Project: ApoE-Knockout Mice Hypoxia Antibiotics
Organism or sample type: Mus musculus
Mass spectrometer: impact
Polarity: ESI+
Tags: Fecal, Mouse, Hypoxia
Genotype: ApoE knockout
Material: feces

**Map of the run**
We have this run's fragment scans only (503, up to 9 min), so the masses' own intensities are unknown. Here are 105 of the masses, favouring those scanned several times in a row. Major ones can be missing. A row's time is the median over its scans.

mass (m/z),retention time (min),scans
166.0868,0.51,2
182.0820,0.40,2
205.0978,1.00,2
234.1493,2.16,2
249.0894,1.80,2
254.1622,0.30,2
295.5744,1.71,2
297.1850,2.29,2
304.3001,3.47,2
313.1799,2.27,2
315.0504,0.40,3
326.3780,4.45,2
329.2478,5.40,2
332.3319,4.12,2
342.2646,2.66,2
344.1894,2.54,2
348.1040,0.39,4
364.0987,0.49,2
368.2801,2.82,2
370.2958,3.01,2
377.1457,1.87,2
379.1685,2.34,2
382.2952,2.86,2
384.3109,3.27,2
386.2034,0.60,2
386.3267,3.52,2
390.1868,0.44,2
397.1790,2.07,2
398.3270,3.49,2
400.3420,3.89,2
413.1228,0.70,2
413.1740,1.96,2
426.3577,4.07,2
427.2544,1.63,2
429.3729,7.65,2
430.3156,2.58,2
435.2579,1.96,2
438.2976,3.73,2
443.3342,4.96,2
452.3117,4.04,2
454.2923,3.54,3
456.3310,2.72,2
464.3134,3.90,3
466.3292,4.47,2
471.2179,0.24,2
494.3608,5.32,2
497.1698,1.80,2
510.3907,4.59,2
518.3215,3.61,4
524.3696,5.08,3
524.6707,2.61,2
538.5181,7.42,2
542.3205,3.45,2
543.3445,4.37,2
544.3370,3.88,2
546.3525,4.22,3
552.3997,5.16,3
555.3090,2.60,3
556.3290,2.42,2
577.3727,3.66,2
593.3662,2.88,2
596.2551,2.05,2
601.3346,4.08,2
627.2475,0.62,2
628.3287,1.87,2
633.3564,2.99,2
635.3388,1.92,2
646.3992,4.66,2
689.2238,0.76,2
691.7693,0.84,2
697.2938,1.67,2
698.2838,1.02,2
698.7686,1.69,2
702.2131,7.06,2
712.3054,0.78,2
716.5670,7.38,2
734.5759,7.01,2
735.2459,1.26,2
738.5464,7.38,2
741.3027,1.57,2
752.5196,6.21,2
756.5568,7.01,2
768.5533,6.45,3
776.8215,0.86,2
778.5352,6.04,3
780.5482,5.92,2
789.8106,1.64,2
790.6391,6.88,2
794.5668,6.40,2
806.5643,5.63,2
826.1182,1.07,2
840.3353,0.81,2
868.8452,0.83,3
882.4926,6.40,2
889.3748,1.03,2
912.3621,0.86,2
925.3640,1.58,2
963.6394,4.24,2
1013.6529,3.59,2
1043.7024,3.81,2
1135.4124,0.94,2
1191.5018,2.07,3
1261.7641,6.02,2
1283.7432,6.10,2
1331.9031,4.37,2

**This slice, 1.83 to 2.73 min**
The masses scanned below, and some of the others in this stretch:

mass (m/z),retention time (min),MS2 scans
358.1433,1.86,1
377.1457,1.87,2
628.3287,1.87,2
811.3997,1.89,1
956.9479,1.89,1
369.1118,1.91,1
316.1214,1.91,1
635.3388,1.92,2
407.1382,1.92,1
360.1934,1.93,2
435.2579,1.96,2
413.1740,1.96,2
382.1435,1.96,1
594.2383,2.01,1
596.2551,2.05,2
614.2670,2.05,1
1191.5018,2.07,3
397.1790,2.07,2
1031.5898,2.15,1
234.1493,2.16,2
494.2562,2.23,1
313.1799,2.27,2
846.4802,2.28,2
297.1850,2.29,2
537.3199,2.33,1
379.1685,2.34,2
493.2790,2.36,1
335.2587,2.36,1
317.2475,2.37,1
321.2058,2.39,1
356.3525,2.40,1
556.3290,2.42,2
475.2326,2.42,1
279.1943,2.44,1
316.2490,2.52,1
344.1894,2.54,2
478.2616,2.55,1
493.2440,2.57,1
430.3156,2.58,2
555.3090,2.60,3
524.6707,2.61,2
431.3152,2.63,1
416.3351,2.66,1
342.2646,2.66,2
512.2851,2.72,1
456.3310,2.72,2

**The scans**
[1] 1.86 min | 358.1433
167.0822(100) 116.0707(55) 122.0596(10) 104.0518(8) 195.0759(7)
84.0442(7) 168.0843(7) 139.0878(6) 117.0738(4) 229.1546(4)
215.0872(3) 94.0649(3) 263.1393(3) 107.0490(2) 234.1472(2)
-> Ion C15H24N3O5S+, likely [M+H]+ of C15H23N3O5S; structure open. Confidence 0.83.
Annotated peaks:
84.0442 C4H6NO+
116.0707 C5H10NO2+
122.0596 C7H8NO+
167.0822 C8H11N2O2+
195.0759 C9H11N2O3+
Chance of each structure:
0.20 CSCCC(NC(=O)C1CCC(=O)N1)C(=O)N1CCCC1C(=O)O as [M+H]+ (in silico)
0.04 Glu-Met-Pro, CSCCC(NC(=O)C(N)CCC(=O)O)C(=O)N1CCCC1C(=O)O as [M+H-H2O]+
0.76 not listed

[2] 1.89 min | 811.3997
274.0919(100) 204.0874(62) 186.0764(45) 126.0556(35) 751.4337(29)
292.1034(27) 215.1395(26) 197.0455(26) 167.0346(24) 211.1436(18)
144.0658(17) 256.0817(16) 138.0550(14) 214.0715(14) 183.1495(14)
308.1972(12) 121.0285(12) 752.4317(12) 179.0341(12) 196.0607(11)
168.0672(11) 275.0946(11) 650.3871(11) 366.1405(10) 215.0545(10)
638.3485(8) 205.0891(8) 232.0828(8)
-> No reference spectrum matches. No confident formula. By mass alone: 144.0658 C6H10NO3+, 138.0550 C7H8NO2+, 126.0556 C6H8NO2+.

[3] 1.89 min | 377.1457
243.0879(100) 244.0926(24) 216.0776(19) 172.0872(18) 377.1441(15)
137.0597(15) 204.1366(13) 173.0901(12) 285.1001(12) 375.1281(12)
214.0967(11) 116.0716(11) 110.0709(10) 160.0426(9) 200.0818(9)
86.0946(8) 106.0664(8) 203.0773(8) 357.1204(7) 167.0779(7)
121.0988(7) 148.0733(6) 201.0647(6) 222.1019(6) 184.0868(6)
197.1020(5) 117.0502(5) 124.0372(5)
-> [M+H]+ of C17H20N4O6, probably Riboflavin, Cc1cc2nc3c(=O)[nH]c(=O)nc-3n(CC(O)C(O)C(O)CO)c2cc1C. Confidence 0.73. Class: Pteridines and derivatives.
Annotated peaks:
110.0709 C5H8N3+
116.0716 C5H10NO2+
137.0597 C8H9O2+
172.0872 C10H10N3+
184.0868 C11H10N3+
200.0818 C11H10N3O+
203.0773 C6H11N4O4+
214.0967 C12H12N3O+
216.0776 C11H10N3O2+
222.1019 C14H12N3+
243.0879 C12H11N4O2+
285.1001 C16H15NO4+•
377.1441 C17H21N4O6+ (precursor)
Chance of each structure for C17H20N4O6 [M+H]+:
0.73 Riboflavin, Cc1cc2nc3c(=O)[nH]c(=O)nc-3n(CC(O)C(O)C(O)CO)c2cc1C
0.05 Cc1cc2nc3[nH]c(=O)n(CC(O)C(O)C(O)CO)c(=O)c3nc2cc1C
0.04 Cc1cc2nc3c(=O)[nH]c(=O)[nH]c3nc2cc1CCC(O)C(O)C(O)CO
0.18 not listed

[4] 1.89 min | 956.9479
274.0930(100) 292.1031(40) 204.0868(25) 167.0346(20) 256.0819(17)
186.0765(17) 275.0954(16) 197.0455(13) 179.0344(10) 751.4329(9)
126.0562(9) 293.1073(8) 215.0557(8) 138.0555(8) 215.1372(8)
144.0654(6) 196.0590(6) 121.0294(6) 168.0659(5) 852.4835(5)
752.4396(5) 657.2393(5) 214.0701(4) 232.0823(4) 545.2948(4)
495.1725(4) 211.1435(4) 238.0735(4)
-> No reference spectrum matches. No confident formula. By mass alone: 168.0659 C8H10NO3+, 144.0654 C6H10NO3+, 138.0555 C7H8NO2+.

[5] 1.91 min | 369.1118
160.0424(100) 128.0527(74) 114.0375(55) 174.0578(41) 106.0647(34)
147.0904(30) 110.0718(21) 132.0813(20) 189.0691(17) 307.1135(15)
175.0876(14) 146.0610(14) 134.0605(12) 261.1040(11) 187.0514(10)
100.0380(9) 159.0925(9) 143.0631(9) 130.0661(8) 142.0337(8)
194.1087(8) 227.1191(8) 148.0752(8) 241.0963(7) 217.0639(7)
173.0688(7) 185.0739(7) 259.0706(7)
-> Tentatively CC1(C)SC(C(NC(=O)C(O)c2ccccc2)C(=O)O)NC1C(=O)O (C16H20N2O6S, [M+H]+). Confidence 0.61.
Annotated peaks:
106.0647 C7H8N+
114.0375 C5H8NS+
128.0527 C6H10NS+
130.0661 C9H8N+
132.0813 C9H10N+
134.0605 C8H8NO+
142.0337 C2H8NO6+
143.0631 C6H11N2S+
146.0610 C9H8NO+
148.0752 C9H10NO+
159.0925 C10H11N2+
160.0424 C6H10NO2S+
174.0578 C7H12NO2S+
175.0876 C10H11N2O+
185.0739 C8H13N2OS+
217.0639 C8H13N2O3S+
227.1191 C14H15N2O+
241.0963 C14H13N2O2+
259.0706 C13H11N2O4+
Chance of each structure for C16H20N2O6S [M+H]+:
0.61 CC1(C)SC(C(NC(=O)C(O)c2ccccc2)C(=O)O)NC1C(=O)O
0.03 Penicilloic V Acid, CC1(C)SC(C(NC(=O)COc2ccccc2)C(=O)O)NC1C(=O)O
0.36 not listed

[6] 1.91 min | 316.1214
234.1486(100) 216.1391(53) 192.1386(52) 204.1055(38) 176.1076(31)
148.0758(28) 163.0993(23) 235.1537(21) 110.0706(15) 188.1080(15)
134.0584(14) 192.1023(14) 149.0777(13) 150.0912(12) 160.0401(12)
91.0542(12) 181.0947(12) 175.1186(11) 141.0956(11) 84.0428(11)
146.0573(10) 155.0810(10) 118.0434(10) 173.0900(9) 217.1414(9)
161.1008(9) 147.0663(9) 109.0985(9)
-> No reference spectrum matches. Ranked ion formulas (unconfirmed): C14H22NO5S+, score 0.28. By mass alone: 110.0706 C5H8N3+, 91.0542 C7H7+. Often a marker: 110.0706 (histidine immonium); isomers are possible.

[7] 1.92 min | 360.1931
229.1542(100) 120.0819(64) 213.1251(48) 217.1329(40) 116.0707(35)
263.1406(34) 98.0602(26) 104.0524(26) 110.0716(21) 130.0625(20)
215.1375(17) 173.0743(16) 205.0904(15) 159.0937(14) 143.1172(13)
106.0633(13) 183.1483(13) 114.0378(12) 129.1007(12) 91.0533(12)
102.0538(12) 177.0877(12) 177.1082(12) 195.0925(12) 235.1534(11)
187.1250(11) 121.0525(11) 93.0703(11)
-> Ion C19H26N3O4+, likely [M+H]+ of C19H25N3O4; structure open. This scan alone may not settle the call. Confidence 0.71.
Annotated peaks:
91.0533 C7H7+
93.0703 C7H9+
98.0602 C5H8NO+
110.0716 C5H8N3+
116.0707 C5H10NO2+
121.0525 C7H7NO+•
143.1172 C7H15N2O+
177.0877 C6H13N2O4+
195.0925 C13H11N2+
213.1251 C13H15N3+•
217.1329 C13H17N2O+
229.1542 C11H21N2O3+
263.1406 C14H19N2O3+ (C5H7NO lost)
Chance of each structure for C19H25N3O4 [M+H]+:
0.23 Phe-Pro-Pro, NC(Cc1ccccc1)C(=O)N1CCCC1C(=O)N1CCCC1C(=O)O
0.06 Pro-Phe-Pro, O=C(NC(Cc1ccccc1)C(=O)N1CCCC1C(=O)O)C1CCCN1
0.71 not listed

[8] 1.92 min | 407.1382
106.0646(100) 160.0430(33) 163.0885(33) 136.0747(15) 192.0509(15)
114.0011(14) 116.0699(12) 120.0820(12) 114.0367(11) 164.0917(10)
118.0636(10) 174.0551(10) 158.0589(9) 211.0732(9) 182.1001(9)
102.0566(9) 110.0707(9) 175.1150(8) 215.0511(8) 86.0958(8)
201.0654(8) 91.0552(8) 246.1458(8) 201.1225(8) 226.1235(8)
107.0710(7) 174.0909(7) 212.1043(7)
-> Ion C18H23N4O5S+, likely [M+H]+ of C18H22N4O5S; structure open. Confidence 0.75.
Annotated peaks:
86.0958 C5H12N+
91.0552 C7H7+
106.0646 C7H8N+
107.0710 C4H11O3+
110.0707 C5H8N3+
114.0011 C4H4NOS+
114.0367 C5H8NS+
116.0699 C5H10NO2+
136.0747 C6H8N4+•
160.0430 C6H10NO2S+
174.0551 C10H8NO2+
174.0909 C11H12NO+
182.1001 C10H16NS+
201.1225 C9H17N2O3+
226.1235 C15H16NO+
Chance of each structure for C18H22N4O5S [M+H]+:
0.20 CNC(=O)NC(C(=O)NC1C(=O)N2C1SC(C)(C)C2C(=O)O)c1ccccc1
0.16 CC1(C)SC2C(NC(=O)C(NC(=O)CN)c3ccccc3)C(=O)N2C1C(=O)O
0.05 CN(NC=O)C(C(=O)NC1C(=O)N2C1SC(C)(C)C2C(=O)O)c1ccccc1
0.59 not listed

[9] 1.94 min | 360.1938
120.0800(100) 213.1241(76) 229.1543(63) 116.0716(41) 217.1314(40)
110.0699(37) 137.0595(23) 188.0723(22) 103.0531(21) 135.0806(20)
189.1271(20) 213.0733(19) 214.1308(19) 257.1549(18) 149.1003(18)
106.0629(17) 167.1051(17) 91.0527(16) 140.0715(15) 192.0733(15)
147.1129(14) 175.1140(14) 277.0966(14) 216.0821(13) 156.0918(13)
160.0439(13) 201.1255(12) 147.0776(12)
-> Ion C19H26N3O4+, likely [M+H]+ of C19H25N3O4; structure open. This scan alone may not settle the call. Confidence 0.71.
Annotated peaks:
116.0716 C5H10NO2+
120.0800 C8H10N+
135.0806 C9H11O+
137.0595 C8H9O2+
140.0715 C7H10NO2+
147.1129 C6H15N2O2+
167.1051 C8H13N3O+•
189.1271 C13H17O+
201.1255 C12H15N3+•
213.1241 C10H17N2O3+
229.1543 C11H21N2O3+
257.1549 C17H21O2+
Chance of each structure for C19H25N3O4 [M+H]+:
0.15 Phe-Pro-Pro, NC(Cc1ccccc1)C(=O)N1CCCC1C(=O)N1CCCC1C(=O)O
0.13 Pro-Phe-Pro, O=C(NC(Cc1ccccc1)C(=O)N1CCCC1C(=O)O)C1CCCN1
0.72 not listed

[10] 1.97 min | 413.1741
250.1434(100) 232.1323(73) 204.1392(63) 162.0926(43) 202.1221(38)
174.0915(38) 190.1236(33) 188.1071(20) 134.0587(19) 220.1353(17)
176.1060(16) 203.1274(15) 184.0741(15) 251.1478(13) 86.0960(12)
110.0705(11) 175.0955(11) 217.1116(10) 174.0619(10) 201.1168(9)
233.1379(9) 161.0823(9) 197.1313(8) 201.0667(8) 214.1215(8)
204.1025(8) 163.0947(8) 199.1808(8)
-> Best ion formula, uncertain: C19H29N2O6S+. This scan alone may not settle the call. Confidence 0.78.
Annotated peaks:
86.0960 C5H12N+
174.0915 C11H12NO+
188.1071 C12H14NO+
190.1236 C12H16NO+
199.1808 C11H23N2O+
201.0667 C11H9N2O2+
202.1221 C13H16NO+
204.1025 C12H14NO2+
204.1392 C13H18NO+
232.1323 C14H18NO2+
250.1434 C14H20NO3+

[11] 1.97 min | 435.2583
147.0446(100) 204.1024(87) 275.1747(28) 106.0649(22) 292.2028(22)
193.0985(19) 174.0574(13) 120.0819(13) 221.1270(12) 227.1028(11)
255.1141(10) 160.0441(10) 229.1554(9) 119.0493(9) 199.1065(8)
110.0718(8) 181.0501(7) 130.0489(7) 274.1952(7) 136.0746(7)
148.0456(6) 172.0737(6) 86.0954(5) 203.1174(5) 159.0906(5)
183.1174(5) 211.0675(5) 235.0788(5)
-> Best ion formula, uncertain: C22H35N4O5+. This scan alone may not settle the call. Confidence 0.53.
Annotated peaks:
106.0649 C7H8N+
110.0718 C5H8N3+
119.0493 C8H7O+
147.0446 C9H7O2+
183.1174 C14H15+
203.1174 C12H15N2O+
204.1024 C12H14NO2+
227.1028 C10H15N2O4+
229.1554 C11H21N2O3+
275.1747 C16H23N2O2+
292.2028 C16H26N3O2+

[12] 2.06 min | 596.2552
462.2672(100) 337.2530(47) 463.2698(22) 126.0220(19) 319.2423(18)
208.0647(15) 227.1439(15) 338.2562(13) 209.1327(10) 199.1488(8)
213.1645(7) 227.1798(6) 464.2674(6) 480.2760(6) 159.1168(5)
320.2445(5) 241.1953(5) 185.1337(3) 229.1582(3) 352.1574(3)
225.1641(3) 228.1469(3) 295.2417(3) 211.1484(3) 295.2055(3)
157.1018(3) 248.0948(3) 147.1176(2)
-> [M+H]+ of C26H45NO10S2; a weak lead is 3-Sulfocholyltaurine, CC(CCC(=O)NCCS(=O)(=O)O)C1CCC2C3C(O)CC4CC(OS(=O)(=O)O)CCC4(C)C3CC(O)C12C or something close to it. Confidence 0.53. Class: Steroids and steroid derivatives.
Annotated peaks:
126.0220 C2H8NO3S+
159.1168 C12H15+
199.1488 C15H19+
208.0647 C7H14NO4S+
209.1327 C16H17+
213.1645 C16H21+
227.1439 C16H19O+
227.1798 C17H23+
241.1953 C18H25+
319.2423 C24H31+
337.2530 C24H33O+
464.2674 C22H42NO7S+
Chance of each structure for C26H45NO10S2 [M+H]+:
0.40 3-Sulfocholyltaurine, CC(CCC(=O)NCCS(=O)(=O)O)C1CCC2C3C(O)CC4CC(OS(=O)(=O)O)CCC4(C)C3CC(O)C12C
0.13 CC(CCC(=O)NCCS(=O)(=O)O)C1CCC2C3C(OS(=O)(=O)O)CC4CC(O)CCC4(C)C3CC(O)C12C
0.06 CC(CCC(=O)NCCS(=O)(=O)O)C1CCC2C3C(OS(=O)(=O)O)C(O)C4CC(O)CCC4(C)C3CCC12C
0.41 not listed

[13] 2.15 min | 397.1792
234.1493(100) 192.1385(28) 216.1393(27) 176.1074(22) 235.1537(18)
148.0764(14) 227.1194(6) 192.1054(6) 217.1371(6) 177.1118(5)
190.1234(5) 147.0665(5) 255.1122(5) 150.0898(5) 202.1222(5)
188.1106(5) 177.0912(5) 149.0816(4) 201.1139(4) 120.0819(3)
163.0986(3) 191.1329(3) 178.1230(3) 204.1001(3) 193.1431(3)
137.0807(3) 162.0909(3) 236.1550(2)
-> Ion C19H29N2O5S+, likely [M+H]+ of C19H28N2O5S; structure open. Confidence 0.78.
Annotated peaks:
148.0764 C9H10NO+
176.1074 C11H14NO+
177.0912 C11H13O2+
188.1106 C9H18NOS+
190.1234 C12H16NO+
192.1054 C8H18NO2S+
192.1385 C12H18NO+
202.1222 C13H16NO+
216.1393 C14H18NO+
217.1371 C10H21N2OS+
234.1493 C14H20NO2+

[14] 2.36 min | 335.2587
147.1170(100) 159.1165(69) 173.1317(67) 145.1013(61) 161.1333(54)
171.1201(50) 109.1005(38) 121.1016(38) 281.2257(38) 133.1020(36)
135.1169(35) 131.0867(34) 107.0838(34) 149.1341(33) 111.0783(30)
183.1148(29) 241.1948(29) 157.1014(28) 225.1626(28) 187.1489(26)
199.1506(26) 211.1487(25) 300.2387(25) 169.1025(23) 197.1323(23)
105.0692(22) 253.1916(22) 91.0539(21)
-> Ion C21H35O3+, likely [M+H]+ of C21H34O3; structure open. Confidence 0.93. Class: Steroids and steroid derivatives.
Annotated peaks:
91.0539 C7H7+
105.0692 C8H9+
109.1005 C8H13+
121.1016 C9H13+
133.1020 C10H13+
135.1169 C10H15+
145.1013 C11H13+
147.1170 C11H15+
157.1014 C12H13+
159.1165 C12H15+
161.1333 C12H17+
173.1317 C13H17+
187.1489 C14H19+
241.1948 C18H25+
281.2257 C21H29+ (3 H2O lost)

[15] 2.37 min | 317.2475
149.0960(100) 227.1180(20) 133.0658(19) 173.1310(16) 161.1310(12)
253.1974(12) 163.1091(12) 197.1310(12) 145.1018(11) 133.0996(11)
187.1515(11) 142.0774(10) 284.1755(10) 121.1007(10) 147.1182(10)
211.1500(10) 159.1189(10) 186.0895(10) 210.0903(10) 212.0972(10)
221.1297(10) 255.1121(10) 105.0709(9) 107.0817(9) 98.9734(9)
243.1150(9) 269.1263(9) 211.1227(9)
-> Ion formula C21H33O2+; adduct and structure open. Confidence 0.98.
Annotated peaks:
121.1007 C9H13+
133.0658 C9H9O+
142.0774 C11H10+•
145.1018 C11H13+
149.0960 C10H13O+
Chance of each structure for C21H32O2 [M+H]+:
0.27 5beta-pregnan-3,20-dione, CC(=O)C1CCC2C3CCC4CC(=O)CCC4(C)C3CCC12C
0.11 Methyl trans-communate, C=CC(C)=CCC1C(=C)CCC2C(C)(C(=O)OC)CCCC12C
0.62 not listed

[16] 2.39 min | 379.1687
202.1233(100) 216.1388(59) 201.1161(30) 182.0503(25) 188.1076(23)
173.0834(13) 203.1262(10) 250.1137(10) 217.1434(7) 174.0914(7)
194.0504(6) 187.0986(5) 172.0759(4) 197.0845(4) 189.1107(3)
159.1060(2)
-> Ion C19H27N2O4S+, likely [M+H]+ of C19H26N2O4S; structure open. This scan alone may not settle the call. Confidence 0.72.
Annotated peaks:
172.0759 C11H10NO+
173.0834 C11H11NO+•
174.0914 C11H12NO+
182.0503 C8H10N2OS+•
188.1076 C12H14NO+
197.0845 C7H17O4S+
202.1233 C13H16NO+
216.1388 C14H18NO+
250.1137 C13H18N2OS+•

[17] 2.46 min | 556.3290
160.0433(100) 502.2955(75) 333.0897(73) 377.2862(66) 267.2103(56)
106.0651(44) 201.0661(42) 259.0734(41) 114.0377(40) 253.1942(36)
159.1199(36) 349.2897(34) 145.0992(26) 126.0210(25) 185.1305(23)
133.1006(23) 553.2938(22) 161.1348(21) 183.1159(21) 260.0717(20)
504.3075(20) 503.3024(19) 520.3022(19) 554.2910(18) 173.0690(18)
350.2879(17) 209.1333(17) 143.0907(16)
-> Ion formula C29H50NO7S+; adduct and structure open. Confidence 0.96. Class: Steroids and steroid derivatives. This scan alone may not settle the call.
Annotated peaks:
106.0651 C7H8N+
114.0377 C5H8NS+
126.0210 C2H8NO3S+
133.1006 C10H13+
159.1199 C9H19S+
160.0433 C6H10NO2S+
209.1333 C16H17+
253.1942 C19H25+
267.2103 C20H27+
349.2897 C26H37+
350.2879 C22H40NS+
502.2955 C26H46O7S+•
503.3024 C26H47O7S+ (C3H3N lost)

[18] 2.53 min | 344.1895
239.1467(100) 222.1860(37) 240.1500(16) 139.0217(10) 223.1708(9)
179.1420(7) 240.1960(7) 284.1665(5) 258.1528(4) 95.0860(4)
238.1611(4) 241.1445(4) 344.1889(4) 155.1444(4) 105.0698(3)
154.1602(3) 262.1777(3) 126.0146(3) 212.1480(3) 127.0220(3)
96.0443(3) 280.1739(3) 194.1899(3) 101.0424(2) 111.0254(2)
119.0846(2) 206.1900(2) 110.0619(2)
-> Best ion formula, uncertain: C17H30NO4S+. Confidence 0.57.
Annotated peaks:
95.0860 C7H11+
139.0217 C7H7OS+
222.1860 C14H24NO+
239.1467 C14H23OS+
240.1960 C14H26NO2+
241.1445 C13H21O4+
258.1528 C13H24NO2S+ (C4H6O2 lost)
284.1665 C15H26NO2S+ (C2H4O2 lost)
344.1889 C17H30NO4S+ (precursor)

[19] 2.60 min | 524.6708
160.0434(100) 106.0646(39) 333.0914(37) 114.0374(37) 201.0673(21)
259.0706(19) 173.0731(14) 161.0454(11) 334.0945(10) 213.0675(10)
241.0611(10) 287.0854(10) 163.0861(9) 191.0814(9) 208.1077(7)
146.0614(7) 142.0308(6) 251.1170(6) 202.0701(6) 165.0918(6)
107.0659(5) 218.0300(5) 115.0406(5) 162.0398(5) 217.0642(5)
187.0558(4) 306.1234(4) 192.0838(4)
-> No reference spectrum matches. No confident formula. By mass alone: 165.0918 C10H13O2+, 106.0646 C7H8N+.

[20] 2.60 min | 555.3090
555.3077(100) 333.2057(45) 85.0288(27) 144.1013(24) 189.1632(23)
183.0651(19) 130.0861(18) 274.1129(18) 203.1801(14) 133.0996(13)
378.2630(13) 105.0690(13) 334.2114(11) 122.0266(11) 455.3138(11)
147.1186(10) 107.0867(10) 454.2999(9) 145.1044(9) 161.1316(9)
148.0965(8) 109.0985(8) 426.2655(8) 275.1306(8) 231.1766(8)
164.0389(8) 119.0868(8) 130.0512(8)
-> Best ion formula, uncertain: C28H47N2O7S+. This scan alone may not settle the call. Confidence 0.78.
Annotated peaks:
85.0288 C4H5O2+
105.0690 C8H9+
122.0266 C3H8NO2S+
130.0861 C6H12NO2+
144.1013 C7H14NO2+
148.0965 C6H14NO3+
161.1316 C12H17+
183.0651 C9H11O4+
189.1632 C14H21+
203.1801 C15H23+
231.1766 C13H27OS+
274.1129 C15H18N2OS+•
275.1306 C13H23O4S+
333.2057 C20H29O4+
378.2630 C22H36NO4+
454.2999 C25H44NO4S+
455.3138 C24H43N2O6+ (C4H4OS lost)
555.3077 C28H47N2O7S+ (precursor)

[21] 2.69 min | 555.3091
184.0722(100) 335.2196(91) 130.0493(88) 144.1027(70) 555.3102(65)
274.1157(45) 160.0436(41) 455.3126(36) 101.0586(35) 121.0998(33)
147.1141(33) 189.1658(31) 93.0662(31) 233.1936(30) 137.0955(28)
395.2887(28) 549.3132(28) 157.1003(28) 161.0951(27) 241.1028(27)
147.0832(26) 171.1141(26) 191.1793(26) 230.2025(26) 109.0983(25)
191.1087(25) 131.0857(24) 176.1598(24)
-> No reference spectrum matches. No confident formula. By mass alone: 144.1027 C7H14NO2+, 131.0857 C10H11+, 130.0493 C5H8NO3+.

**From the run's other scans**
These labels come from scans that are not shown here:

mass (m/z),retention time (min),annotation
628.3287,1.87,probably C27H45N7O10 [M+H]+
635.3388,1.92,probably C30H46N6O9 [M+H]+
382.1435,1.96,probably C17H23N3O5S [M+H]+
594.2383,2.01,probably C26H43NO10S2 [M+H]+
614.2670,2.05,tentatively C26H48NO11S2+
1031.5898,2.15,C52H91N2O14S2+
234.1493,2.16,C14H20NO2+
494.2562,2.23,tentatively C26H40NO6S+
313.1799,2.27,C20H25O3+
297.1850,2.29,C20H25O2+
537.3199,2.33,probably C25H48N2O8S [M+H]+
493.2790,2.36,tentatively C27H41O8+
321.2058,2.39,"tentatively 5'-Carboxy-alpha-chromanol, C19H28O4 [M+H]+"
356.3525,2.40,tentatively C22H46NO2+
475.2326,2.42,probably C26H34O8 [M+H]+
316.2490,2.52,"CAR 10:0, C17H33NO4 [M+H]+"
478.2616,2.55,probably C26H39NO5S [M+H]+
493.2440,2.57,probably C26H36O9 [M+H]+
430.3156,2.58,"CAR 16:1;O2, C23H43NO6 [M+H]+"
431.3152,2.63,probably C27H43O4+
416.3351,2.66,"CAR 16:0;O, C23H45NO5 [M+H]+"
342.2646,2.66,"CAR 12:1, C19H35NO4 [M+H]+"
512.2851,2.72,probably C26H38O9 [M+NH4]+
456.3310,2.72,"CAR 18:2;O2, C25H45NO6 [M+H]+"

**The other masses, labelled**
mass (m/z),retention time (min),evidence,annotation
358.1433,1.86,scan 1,probably C15H23N3O5S [M+H]+
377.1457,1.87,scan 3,"likely Riboflavin, C17H20N4O6 [M+H]+"
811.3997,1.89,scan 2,no label
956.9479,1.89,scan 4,no label
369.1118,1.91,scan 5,"tentatively CC1(C)SC(C(NC(=O)C(O)c2ccccc2)C(=O)O)NC1C(=O)O, C16H20N2O6S [M+H]+"
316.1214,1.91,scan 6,no label
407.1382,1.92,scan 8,probably C18H22N4O5S [M+H]+
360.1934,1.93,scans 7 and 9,probably C19H25N3O4 [M+H]+
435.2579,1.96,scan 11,tentatively C22H35N4O5+
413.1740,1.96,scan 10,tentatively C19H29N2O6S+
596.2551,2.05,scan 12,"tentatively 3-Sulfocholyltaurine or an isomer, C26H45NO10S2 [M+H]+"
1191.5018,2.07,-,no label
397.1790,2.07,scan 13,probably C19H28N2O5S [M+H]+
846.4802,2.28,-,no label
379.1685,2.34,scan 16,probably C19H26N2O4S [M+H]+
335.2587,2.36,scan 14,probably C21H34O3 [M+H]+
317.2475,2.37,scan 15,C21H33O2+
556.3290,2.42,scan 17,probably C29H50NO7S+
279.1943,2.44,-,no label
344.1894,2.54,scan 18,tentatively C17H30NO4S+
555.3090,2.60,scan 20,tentatively C28H47N2O7S+
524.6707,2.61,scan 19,no label